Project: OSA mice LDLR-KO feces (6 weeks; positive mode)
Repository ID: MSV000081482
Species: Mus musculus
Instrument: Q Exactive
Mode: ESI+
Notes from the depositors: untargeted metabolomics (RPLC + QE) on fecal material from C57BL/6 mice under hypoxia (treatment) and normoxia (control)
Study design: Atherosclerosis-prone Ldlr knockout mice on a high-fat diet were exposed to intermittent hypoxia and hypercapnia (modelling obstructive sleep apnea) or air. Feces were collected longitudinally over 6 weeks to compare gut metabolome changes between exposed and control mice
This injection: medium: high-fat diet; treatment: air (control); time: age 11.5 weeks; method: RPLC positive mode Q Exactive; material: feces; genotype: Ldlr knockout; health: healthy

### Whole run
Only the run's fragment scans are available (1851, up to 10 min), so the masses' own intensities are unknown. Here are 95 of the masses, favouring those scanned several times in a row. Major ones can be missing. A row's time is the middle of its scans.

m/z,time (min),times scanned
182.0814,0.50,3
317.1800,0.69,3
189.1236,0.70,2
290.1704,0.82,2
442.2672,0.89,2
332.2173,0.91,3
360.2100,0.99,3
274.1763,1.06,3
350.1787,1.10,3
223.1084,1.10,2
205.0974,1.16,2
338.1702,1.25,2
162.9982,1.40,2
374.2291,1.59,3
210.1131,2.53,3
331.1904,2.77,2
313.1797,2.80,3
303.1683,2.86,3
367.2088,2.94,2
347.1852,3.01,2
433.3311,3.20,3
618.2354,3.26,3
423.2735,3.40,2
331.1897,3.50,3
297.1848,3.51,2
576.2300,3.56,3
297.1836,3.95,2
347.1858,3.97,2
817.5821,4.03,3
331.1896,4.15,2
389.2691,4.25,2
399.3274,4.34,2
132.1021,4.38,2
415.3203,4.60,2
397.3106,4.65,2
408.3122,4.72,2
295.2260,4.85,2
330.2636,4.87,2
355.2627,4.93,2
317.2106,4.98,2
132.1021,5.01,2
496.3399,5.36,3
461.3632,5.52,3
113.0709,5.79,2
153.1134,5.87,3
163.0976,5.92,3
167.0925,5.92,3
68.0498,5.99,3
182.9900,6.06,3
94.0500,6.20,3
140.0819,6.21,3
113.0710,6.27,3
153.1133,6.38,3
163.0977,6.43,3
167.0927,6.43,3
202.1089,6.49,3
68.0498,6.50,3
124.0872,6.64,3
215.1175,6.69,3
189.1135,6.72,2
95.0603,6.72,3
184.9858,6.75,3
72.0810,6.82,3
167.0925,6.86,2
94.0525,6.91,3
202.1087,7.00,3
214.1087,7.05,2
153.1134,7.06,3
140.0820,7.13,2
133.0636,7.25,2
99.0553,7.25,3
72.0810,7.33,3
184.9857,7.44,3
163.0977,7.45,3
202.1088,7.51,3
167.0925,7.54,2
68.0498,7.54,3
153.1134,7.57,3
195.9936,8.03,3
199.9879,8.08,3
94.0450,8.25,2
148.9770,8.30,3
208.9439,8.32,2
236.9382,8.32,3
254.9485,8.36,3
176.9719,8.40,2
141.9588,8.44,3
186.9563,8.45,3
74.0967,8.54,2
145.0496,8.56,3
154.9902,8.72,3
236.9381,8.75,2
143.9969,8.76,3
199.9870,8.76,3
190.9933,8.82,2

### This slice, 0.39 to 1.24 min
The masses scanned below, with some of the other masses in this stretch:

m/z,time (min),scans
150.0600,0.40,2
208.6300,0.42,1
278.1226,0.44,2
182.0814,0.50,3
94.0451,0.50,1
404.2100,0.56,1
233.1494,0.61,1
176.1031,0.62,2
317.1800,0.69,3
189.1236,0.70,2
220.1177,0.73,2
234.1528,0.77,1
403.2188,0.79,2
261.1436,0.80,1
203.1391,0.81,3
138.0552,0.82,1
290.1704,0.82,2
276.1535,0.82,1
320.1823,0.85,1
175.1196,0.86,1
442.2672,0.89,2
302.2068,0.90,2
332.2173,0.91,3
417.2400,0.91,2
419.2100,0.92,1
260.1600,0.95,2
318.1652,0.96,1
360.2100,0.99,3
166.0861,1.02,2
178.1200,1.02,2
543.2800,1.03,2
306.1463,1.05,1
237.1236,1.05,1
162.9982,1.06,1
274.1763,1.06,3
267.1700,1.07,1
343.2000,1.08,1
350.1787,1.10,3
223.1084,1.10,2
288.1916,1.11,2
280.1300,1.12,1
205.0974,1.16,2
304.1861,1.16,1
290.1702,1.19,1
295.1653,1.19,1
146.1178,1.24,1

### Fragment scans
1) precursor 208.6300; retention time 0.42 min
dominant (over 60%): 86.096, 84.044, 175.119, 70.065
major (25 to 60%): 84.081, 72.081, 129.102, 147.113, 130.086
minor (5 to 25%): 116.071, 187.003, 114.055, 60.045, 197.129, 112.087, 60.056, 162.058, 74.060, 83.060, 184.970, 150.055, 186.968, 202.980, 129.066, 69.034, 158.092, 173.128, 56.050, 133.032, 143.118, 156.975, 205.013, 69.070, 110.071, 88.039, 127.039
Not annotated.

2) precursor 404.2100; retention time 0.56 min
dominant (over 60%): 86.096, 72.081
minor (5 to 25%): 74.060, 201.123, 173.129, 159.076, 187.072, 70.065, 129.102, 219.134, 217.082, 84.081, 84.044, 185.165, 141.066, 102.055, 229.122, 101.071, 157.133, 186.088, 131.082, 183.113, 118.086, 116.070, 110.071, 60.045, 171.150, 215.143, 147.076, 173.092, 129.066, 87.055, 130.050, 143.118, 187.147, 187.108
By mass alone: 130.050 C5H8NO3+, 118.086 C5H12NO2+, 116.070 C5H10NO2+, 102.055 C4H8NO2+, 101.071 C4H9N2O+, 87.055 C3H7N2O+, 86.096 C5H12N+, 84.081 C5H10N+, 84.044 C4H6NO+, 74.060 C3H8NO+, 72.081 C4H10N+, 70.065 C4H8N+, 60.045 C2H6NO+.

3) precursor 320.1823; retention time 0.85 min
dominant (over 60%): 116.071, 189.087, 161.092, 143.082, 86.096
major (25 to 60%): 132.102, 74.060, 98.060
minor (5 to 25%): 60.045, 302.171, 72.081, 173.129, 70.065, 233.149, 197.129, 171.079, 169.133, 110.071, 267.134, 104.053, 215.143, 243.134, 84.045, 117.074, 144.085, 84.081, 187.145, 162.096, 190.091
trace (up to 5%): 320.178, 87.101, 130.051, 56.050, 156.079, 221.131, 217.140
C13H26N3O6+; most likely C13H25N3O6 as [M+H]+. No structure assigned. Estimated probability 0.99.
Peak assignments:
- 56.050 = C3H6N+
- 60.045 = C2H6NO+
- 70.065 = C4H8N+
- 72.081 = C4H10N+
- 74.060 = C3H8NO+
- 84.045 = C4H6NO+
- 84.081 = C5H10N+
- 86.096 = C5H12N+
- 98.060 = C5H8NO+
- 110.071 = C5H8N3+
- 116.071 = C5H10NO2+
- 132.102 = C6H14NO2+
- 143.082 = C6H11N2O2+
- 161.092 = C6H13N2O3+
- 169.133 = C9H17N2O+
- 173.129 = C8H17N2O2+
- 187.145 = C9H19N2O2+
- 189.087 = C7H13N2O4+
- 197.129 = C10H17N2O2+
- 233.149 = C10H21N2O4+ (C3H5NO2 lost)
- 243.134 = C11H19N2O4+ (C2H7NO2 lost)
- 267.134 = C13H19N2O4+ (2 H2O + NH3 lost)
- 302.171 = C13H24N3O5+ (H2O lost)
- 320.178 = C13H26N3O6+ precursor
Ranked candidates for C13H25N3O6 [M+H]+:
- Ser-Thr-Ile, CCC(C)C(NC(=O)C(NC(=O)C(N)CO)C(C)O)C(=O)O (11%)
- Ser-Thr-Leu, CC(C)CC(NC(=O)C(NC(=O)C(N)CO)C(C)O)C(=O)O (9%)
- none of these (80%)

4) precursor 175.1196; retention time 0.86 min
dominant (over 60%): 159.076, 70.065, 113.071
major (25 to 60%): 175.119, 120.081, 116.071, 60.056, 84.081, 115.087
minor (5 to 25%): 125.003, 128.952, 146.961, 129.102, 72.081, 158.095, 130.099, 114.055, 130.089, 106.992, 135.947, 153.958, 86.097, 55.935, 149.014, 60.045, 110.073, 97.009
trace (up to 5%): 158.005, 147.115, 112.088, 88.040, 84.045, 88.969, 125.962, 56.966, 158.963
Composition C6H15N4O2+; not identified further. Estimated probability 1.00. Likely class: Carboxylic acids and derivatives.
Peak assignments:
- 60.045 = C2H6NO+
- 70.065 = C4H8N+
- 72.081 = C4H10N+
- 84.081 = C5H10N+ (CH5N3O2 lost)
- 86.097 = C5H12N+ (CH3N3O2 lost)
- 88.040 = C3H6NO2+ (C3H9N3 lost)
- 110.073 = C5H8N3+
- 112.088 = C5H10N3+ (CH5NO2 lost)
- 113.071 = C5H9N2O+ (CH6N2O lost)
- 114.055 = C5H8NO2+ (CH7N3 lost)
- 115.087 = C5H11N2O+ (CH4N2O lost)
- 116.071 = C5H10NO2+ (CH5N3 lost)
- 175.119 = C6H15N4O2+ precursor

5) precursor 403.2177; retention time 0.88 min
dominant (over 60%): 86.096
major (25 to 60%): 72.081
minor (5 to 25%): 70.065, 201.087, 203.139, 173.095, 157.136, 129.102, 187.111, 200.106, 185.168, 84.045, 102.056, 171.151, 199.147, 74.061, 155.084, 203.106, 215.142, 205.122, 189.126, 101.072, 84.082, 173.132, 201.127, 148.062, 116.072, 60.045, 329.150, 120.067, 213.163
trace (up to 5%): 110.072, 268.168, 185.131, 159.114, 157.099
C17H31N4O7+; most likely C17H30N4O7 as [M+H]+. No structure assigned. Estimated probability 0.97.
Peak assignments:
- 60.045 = C2H6NO+
- 70.065 = C4H8N+
- 72.081 = C4H10N+
- 74.061 = C3H8NO+
- 84.045 = C4H6NO+
- 84.082 = C5H10N+
- 86.096 = C5H12N+
- 101.072 = C4H9N2O+
- 102.056 = C4H8NO2+
- 110.072 = C5H8N3+
- 120.067 = C4H10NO3+
- 129.102 = C6H13N2O+
- 173.132 = C13H17+
- 199.147 = C15H19+
- 200.106 = C13H14NO+
- 201.087 = C8H13N2O4+
- 201.127 = C14H17O+
- 203.106 = C13H15O2+
- 203.139 = C9H19N2O3+
- 205.122 = C13H17O2+
- 215.142 = C15H19O+

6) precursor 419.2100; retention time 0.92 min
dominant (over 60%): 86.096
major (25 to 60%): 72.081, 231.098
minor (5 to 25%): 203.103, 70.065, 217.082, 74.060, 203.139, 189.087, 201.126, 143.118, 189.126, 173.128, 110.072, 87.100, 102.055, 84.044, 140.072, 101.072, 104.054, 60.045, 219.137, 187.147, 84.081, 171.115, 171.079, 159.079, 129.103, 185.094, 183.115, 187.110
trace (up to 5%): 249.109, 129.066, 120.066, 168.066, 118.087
C17H31N4O8+; most likely C17H30N4O8 as [M+H]+. No structure assigned. Estimated probability 0.94.
Peak assignments:
- 60.045 = C2H6NO+
- 70.065 = C4H8N+
- 72.081 = C4H10N+
- 74.060 = C3H8NO+
- 84.044 = C4H6NO+
- 84.081 = C5H10N+
- 86.096 = C5H12N+
- 101.072 = C4H9N2O+
- 102.055 = C4H8NO2+
- 110.072 = C5H8N3+
- 129.066 = C5H9N2O2+
- 129.103 = C6H13N2O+
- 140.072 = C7H10NO2+
- 143.118 = C7H15N2O+
- 173.128 = C8H17N2O2+
- 183.115 = C14H15+
- 187.147 = C14H19+
- 189.087 = C7H13N2O4+
- 203.103 = C8H15N2O4+
- 203.139 = C9H19N2O3+
- 217.082 = C8H13N2O5+
- 219.137 = C14H19O2+
- 231.098 = C9H15N2O5+
- 249.109 = C9H17N2O6+

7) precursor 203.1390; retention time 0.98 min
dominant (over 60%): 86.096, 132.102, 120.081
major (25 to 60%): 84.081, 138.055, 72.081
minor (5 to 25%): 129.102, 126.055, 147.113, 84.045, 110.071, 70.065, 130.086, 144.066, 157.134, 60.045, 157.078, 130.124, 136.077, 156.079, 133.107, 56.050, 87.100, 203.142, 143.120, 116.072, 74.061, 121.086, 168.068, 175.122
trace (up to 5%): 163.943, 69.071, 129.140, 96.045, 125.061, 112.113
Composition C9H19N2O3+; not identified further. Estimated probability 1.00.
Peak assignments:
- 56.050 = C3H6N+
- 60.045 = C2H6NO+
- 69.071 = C5H9+
- 70.065 = C4H8N+
- 72.081 = C4H10N+
- 74.061 = C3H8NO+
- 84.045 = C4H6NO+
- 84.081 = C5H10N+
- 86.096 = C5H12N+
- 116.072 = C5H10NO2+ (C4H9NO lost)
- 120.081 = C8H10N+
- 126.055 = C6H8NO2+
- 129.102 = C6H13N2O+ (C3H6O2 lost)
- 130.086 = C6H12NO2+ (C3H7NO lost)
- 132.102 = C6H14NO2+ (C3H5NO lost)
- 144.066 = C6H10NO3+ (C3H9N lost)
- 147.113 = C6H15N2O2+ (C3H4O lost)
- 157.134 = C8H17N2O+ (CH2O2 lost)

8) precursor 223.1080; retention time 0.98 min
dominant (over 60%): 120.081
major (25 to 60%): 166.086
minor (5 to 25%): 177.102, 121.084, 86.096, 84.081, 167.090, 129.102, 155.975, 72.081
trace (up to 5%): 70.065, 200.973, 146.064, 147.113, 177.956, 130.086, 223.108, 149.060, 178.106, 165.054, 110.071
Glycyl-L-phenylalanine, C11H14N2O3, [M+H]+, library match (level 2). SMILES NCC(=O)NC(Cc1ccccc1)C(=O)O.
Peak assignments:
- 70.065 = C4H8N+
- 72.081 = C4H10N+
- 84.081 = C5H10N+
- 86.096 = C5H12N+
- 120.081 = C8H10N+ phenylalanine immonium
- 149.060 = C9H9O2+ (C2H6N2O lost)
- 165.054 = C9H9O3+ (C2H6N2 lost)
- 166.086 = C9H12NO2+ (C2H3NO lost)
- 177.102 = C10H13N2O+ (CH2O2 lost)
- 223.108 = C11H15N2O3+ precursor

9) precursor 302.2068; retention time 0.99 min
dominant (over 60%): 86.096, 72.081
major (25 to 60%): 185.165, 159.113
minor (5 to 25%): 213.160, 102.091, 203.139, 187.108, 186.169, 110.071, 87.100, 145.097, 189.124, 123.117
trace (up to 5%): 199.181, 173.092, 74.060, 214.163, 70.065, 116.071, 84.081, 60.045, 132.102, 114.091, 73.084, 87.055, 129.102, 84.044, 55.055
C14H28N3O4+; most likely C14H27N3O4 as [M+H]+. No structure assigned. Estimated probability 0.97.
Peak assignments:
- 72.081 = C4H10N+
- 86.096 = C5H12N+
- 102.091 = C5H12NO+
- 110.071 = C5H8N3+
- 123.117 = C9H15+
- 145.097 = C6H13N2O2+
- 159.113 = C7H15N2O2+
- 185.165 = C10H21N2O+
- 187.108 = C8H15N2O3+
- 189.124 = C8H17N2O3+
- 199.181 = C11H23N2O+
- 203.139 = C9H19N2O3+ (C5H9NO lost)
- 213.160 = C11H21N2O2+ (C3H7NO2 lost)
Ranked candidates for C14H27N3O4 [M+H]+:
- Ile-Val-Ala, CCC(C)C(N)C(=O)NC(C(=O)NC(C)C(=O)O)C(C)C (6%)
- Val-Ile-Ala, CCC(C)C(NC(=O)C(N)C(C)C)C(=O)NC(C)C(=O)O (4%)
- none of these (90%)

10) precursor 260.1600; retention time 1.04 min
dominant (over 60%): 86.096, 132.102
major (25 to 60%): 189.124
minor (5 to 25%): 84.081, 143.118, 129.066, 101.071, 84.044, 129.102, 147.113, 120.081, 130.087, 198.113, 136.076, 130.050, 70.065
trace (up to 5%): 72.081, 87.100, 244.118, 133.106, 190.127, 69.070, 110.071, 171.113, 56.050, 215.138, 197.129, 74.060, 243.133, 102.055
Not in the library, but it fragments like Gly-Ile (CCC(C)C(NC(=O)CN)C(=O)O) offset by +71.0371 = +C3H5NO. So [M+H]+ of C11H21N3O4. Probably an alanine-size residue added; the site is not known. The formula is firmer than the structure.
Peak assignments:
- 56.050 = C3H6N+
- 69.070 = C5H9+
- 70.065 = C4H8N+
- 72.081 = C4H10N+
- 74.060 = C3H8NO+
- 84.044 = C4H6NO+
- 84.081 = C5H10N+
- 86.096 = C5H12N+
- 102.055 = C4H8NO2+
- 110.071 = C5H8N3+
- 120.081 = C8H10N+
- 129.102 = C6H13N2O+
- 130.050 = C5H8NO3+
- 130.087 = C6H12NO2+
- 132.102 = C6H14NO2+
- 136.076 = C8H10NO+
- 143.118 = C7H15N2O+
- 171.113 = C8H15N2O2+ (C3H7NO2 lost)
- 189.124 = C8H17N2O3+ (C3H5NO lost)
- 197.129 = C10H17N2O2+ (CH5NO2 lost)
- 215.138 = C10H19N2O3+ (CH3NO lost)

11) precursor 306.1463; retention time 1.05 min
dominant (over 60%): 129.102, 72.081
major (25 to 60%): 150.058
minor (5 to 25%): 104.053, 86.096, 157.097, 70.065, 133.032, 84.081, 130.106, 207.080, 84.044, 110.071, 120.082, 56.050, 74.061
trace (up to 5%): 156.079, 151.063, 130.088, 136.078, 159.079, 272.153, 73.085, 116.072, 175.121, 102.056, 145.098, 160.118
C12H24N3O4S+; most likely C12H23N3O4S as [M+H]+. No structure assigned. Estimated probability 0.98. Likely class: Carboxylic acids and derivatives.
Peak assignments:
- 56.050 = C3H6N+
- 70.065 = C4H8N+
- 72.081 = C4H10N+
- 74.061 = C3H8NO+
- 84.044 = C4H6NO+
- 84.081 = C5H10N+
- 86.096 = C5H12N+
- 104.053 = C4H10NS+
- 110.071 = C5H8N3+
- 129.102 = C6H13N2O+
- 133.032 = C5H9O2S+
- 150.058 = C5H12NO2S+
- 157.097 = C7H13N2O2+
- 207.080 = C7H15N2O3S+ (C5H9NO lost)
Ranked candidates for C12H23N3O4S [M+H]+:
- Val-Gly-Met, CSCCC(NC(=O)CNC(=O)C(N)C(C)C)C(=O)O (23%)
- Gly-Val-Met, CSCCC(NC(=O)C(NC(=O)CN)C(C)C)C(=O)O (10%)
- none of these (67%)

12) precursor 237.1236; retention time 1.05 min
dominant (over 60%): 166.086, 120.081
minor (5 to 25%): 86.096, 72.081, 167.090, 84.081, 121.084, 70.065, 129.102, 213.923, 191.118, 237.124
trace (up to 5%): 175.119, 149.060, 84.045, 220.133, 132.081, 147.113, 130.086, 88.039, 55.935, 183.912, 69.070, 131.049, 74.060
C12H17N2O3+; most likely C12H16N2O3 as [M+H]+. No structure assigned. Estimated probability 1.00.
Peak assignments:
- 70.065 = C4H8N+
- 72.081 = C4H10N+
- 84.081 = C5H10N+
- 86.096 = C5H12N+
- 120.081 = C8H10N+
- 129.102 = C6H13N2O+
- 149.060 = C9H9O2+ (C3H8N2O lost)
- 166.086 = C9H12NO2+ (C3H5NO lost)
- 191.118 = C11H15N2O+ (CH2O2 lost)
- 237.124 = C12H17N2O3+ precursor
Ranked candidates for C12H16N2O3 [M+H]+:
- Ala-phe, CC(N)C(=O)NC(Cc1ccccc1)C(=O)O (26%)
- beta-Ala-Phe, NCCC(=O)NC(Cc1ccccc1)C(=O)O (5%)
- 2-[[2-(methylamino)acetyl]amino]-3-phenylpropanoic acid, CNCC(=O)NC(Cc1ccccc1)C(=O)O (in silico) (3%)
- none of these (66%)

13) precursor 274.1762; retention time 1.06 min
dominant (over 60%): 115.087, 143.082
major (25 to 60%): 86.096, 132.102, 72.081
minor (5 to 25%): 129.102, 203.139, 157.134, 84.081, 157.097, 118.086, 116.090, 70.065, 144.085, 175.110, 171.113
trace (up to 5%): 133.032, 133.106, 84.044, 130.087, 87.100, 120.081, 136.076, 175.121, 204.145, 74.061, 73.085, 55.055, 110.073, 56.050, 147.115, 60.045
C12H24N3O4+; most likely C12H23N3O4 as [M+H]+. No structure assigned. Estimated probability 1.00.
Peak assignments:
- 70.065 = C4H8N+
- 72.081 = C4H10N+
- 84.044 = C4H6NO+
- 84.081 = C5H10N+
- 86.096 = C5H12N+
- 115.087 = C5H11N2O+
- 118.086 = C5H12NO2+
- 129.102 = C6H13N2O+
- 130.087 = C6H12NO2+
- 132.102 = C6H14NO2+
- 143.082 = C6H11N2O2+
- 157.097 = C7H13N2O2+
- 157.134 = C8H17N2O+
- 171.113 = C8H15N2O2+
- 203.139 = C9H19N2O3+ (C3H5NO lost)

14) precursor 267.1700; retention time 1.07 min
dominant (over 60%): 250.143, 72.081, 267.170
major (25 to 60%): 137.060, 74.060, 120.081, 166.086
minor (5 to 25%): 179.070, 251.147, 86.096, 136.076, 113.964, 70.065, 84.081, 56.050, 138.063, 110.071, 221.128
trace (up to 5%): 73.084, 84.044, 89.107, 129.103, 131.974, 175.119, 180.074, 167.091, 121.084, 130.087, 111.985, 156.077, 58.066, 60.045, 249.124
Composition C14H23N2O3+; not identified further. Estimated probability 1.00.
Peak assignments:
- 56.050 = C3H6N+
- 70.065 = C4H8N+
- 72.081 = C4H10N+
- 74.060 = C3H8NO+
- 84.044 = C4H6NO+
- 84.081 = C5H10N+
- 86.096 = C5H12N+
- 120.081 = C8H10N+
- 136.076 = C8H10NO+
- 137.060 = C8H9O2+
- 166.086 = C9H12NO2+
- 179.070 = C10H11O3+ (C4H12N2 lost)
- 221.128 = C12H17N2O2+ (C2H6O lost)
- 250.143 = C14H20NO3+ (NH3 lost)
- 267.170 = C14H23N2O3+ precursor

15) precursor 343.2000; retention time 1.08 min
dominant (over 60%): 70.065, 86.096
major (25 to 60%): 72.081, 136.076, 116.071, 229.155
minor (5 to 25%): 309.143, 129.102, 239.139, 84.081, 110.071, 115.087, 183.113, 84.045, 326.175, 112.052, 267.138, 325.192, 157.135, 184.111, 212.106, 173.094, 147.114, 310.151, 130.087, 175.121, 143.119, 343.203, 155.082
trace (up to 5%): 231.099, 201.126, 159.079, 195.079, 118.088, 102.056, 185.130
C15H27N4O5+; most likely C15H26N4O5 as [M+H]+. No structure assigned. Estimated probability 0.97.
Peak assignments:
- 70.065 = C4H8N+
- 72.081 = C4H10N+
- 84.045 = C4H6NO+
- 84.081 = C5H10N+
- 86.096 = C5H12N+
- 110.071 = C5H8N3+
- 115.087 = C5H11N2O+
- 116.071 = C5H10NO2+
- 129.102 = C6H13N2O+
- 130.087 = C6H12NO2+
- 136.076 = C8H10NO+
- 143.119 = C7H15N2O+
- 155.082 = C7H11N2O2+
- 183.113 = C9H15N2O2+
- 184.111 = C13H14N+
- 229.155 = C11H21N2O3+
- 231.099 = C9H15N2O5+
- 239.139 = C12H19N2O3+

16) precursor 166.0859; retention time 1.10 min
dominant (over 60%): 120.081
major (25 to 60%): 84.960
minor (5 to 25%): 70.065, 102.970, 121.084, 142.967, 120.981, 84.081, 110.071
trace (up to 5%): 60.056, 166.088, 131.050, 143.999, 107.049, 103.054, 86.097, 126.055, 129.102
Composition C9H12NO2+; not identified further. May be an in-source fragment. Estimated probability 1.00.
Peak assignments:
- 70.065 = C4H8N+ (C5H4O2 lost)
- 84.081 = C5H10N+ (C4H2O2 lost)
- 120.081 = C8H10N+ (CH2O2 lost)

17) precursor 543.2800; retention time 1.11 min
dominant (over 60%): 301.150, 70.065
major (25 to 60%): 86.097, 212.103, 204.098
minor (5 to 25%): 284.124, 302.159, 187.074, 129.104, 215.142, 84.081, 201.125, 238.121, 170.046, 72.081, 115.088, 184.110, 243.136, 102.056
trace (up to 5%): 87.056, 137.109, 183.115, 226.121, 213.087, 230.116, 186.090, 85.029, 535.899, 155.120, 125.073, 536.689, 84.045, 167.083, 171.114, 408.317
C23H39N6O9+; most likely C23H38N6O9 as [M+H]+. No structure assigned. Estimated probability 0.90.
Peak assignments:
- 70.065 = C4H8N+
- 72.081 = C4H10N+
- 84.081 = C5H10N+
- 86.097 = C5H12N+
- 87.056 = C3H7N2O+
- 102.056 = C4H8NO2+
- 115.088 = C5H11N2O+
- 201.125 = C9H17N2O3+
- 204.098 = C7H14N3O4+
- 212.103 = C9H14N3O3+
- 284.124 = C12H18N3O5+

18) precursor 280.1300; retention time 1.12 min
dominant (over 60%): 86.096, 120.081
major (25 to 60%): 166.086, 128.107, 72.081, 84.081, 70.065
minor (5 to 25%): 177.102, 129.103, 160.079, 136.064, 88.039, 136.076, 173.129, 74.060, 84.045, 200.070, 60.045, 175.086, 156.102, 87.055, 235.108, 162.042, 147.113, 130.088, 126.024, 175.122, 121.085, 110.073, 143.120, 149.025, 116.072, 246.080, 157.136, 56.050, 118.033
C13H18N3O4+; most likely C13H17N3O4 as [M+H]+. No structure assigned. Estimated probability 0.98. Likely class: Carboxylic acids and derivatives.
Peak assignments:
- 56.050 = C3H6N+
- 60.045 = C2H6NO+
- 70.065 = C4H8N+
- 72.081 = C4H10N+
- 74.060 = C3H8NO+
- 84.045 = C4H6NO+
- 84.081 = C5H10N+
- 86.096 = C5H12N+
- 87.055 = C3H7N2O+
- 88.039 = C3H6NO2+
- 120.081 = C8H10N+
- 128.107 = C7H14NO+
- 129.103 = C6H13N2O+
- 136.076 = C8H10NO+
- 156.102 = C8H14NO2+
- 166.086 = C9H12NO2+
- 175.086 = C10H11N2O+
- 175.122 = C11H15N2+
- 177.102 = C10H13N2O+
- 200.070 = C12H10NO2+
- 235.108 = C12H15N2O3+ (CH3NO lost)
Ranked candidates for C13H17N3O4 [M+H]+:
- Gly-Gly-Phe, NCC(=O)NCC(=O)NC(Cc1ccccc1)C(=O)O (24%)
- none of these (76%)

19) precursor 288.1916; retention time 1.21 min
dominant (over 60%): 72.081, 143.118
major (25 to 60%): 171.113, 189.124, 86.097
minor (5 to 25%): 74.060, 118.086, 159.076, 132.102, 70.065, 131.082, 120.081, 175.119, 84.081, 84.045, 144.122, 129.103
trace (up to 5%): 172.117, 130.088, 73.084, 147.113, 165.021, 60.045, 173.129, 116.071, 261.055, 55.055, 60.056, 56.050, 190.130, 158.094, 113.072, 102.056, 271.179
C13H26N3O4+; most likely C13H25N3O4 as [M+H]+. No structure assigned. Estimated probability 0.99.
Peak assignments:
- 70.065 = C4H8N+
- 72.081 = C4H10N+
- 74.060 = C3H8NO+
- 84.045 = C4H6NO+
- 84.081 = C5H10N+
- 86.097 = C5H12N+
- 118.086 = C5H12NO2+
- 120.081 = C8H10N+
- 129.103 = C6H13N2O+
- 131.082 = C5H11N2O2+
- 132.102 = C6H14NO2+
- 143.118 = C7H15N2O+
- 159.076 = C6H11N2O3+
- 171.113 = C8H15N2O2+
- 189.124 = C8H17N2O3+ (C5H9NO lost)
Ranked candidates for C13H25N3O4 [M+H]+:
- Ala-Val-Val, CC(N)C(=O)NC(C(=O)NC(C(=O)O)C(C)C)C(C)C (35%)
- Val-Ala-Val, CC(NC(=O)C(N)C(C)C)C(=O)NC(C(=O)O)C(C)C (4%)
- none of these (61%)

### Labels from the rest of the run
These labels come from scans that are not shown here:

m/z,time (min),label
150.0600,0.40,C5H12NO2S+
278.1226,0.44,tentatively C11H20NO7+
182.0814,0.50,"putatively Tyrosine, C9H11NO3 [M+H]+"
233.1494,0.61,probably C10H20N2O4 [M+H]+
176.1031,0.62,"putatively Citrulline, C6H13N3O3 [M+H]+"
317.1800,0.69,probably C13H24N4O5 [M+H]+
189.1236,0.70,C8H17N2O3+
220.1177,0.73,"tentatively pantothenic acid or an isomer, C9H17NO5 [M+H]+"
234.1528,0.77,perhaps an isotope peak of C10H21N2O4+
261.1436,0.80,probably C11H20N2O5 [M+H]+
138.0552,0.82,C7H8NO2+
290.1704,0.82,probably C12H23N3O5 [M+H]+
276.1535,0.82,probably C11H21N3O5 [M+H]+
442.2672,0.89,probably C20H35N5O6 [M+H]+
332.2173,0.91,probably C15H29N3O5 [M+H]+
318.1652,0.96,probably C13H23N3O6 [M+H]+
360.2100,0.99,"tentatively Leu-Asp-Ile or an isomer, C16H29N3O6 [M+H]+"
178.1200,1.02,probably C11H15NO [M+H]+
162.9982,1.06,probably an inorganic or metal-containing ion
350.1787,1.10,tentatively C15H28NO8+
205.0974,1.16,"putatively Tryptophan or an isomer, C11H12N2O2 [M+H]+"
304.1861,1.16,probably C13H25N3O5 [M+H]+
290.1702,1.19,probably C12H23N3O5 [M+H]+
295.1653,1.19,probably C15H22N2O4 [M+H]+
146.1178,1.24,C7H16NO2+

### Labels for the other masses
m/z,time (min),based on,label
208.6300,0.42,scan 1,unknown
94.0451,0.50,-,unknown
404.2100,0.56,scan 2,unknown
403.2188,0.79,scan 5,probably C17H30N4O7 [M+H]+
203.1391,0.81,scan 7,C9H19N2O3+
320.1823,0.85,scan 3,probably C13H25N3O6 [M+H]+
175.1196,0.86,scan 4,C6H15N4O2+
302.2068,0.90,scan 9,probably C14H27N3O4 [M+H]+
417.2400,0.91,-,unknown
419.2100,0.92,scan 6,probably C17H30N4O8 [M+H]+
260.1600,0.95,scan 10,probably C11H21N3O4 [M+H]+
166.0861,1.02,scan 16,C9H12NO2+
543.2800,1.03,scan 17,probably C23H38N6O9 [M+H]+
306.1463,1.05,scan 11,probably C12H23N3O4S [M+H]+
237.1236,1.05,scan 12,probably C12H16N2O3 [M+H]+
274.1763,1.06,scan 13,probably C12H23N3O4 [M+H]+
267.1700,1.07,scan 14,C14H23N2O3+
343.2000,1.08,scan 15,probably C15H26N4O5 [M+H]+
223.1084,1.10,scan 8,"putatively Glycyl-L-phenylalanine, C11H14N2O3 [M+H]+"
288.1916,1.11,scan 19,probably C13H25N3O4 [M+H]+
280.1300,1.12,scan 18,probably C13H17N3O4 [M+H]+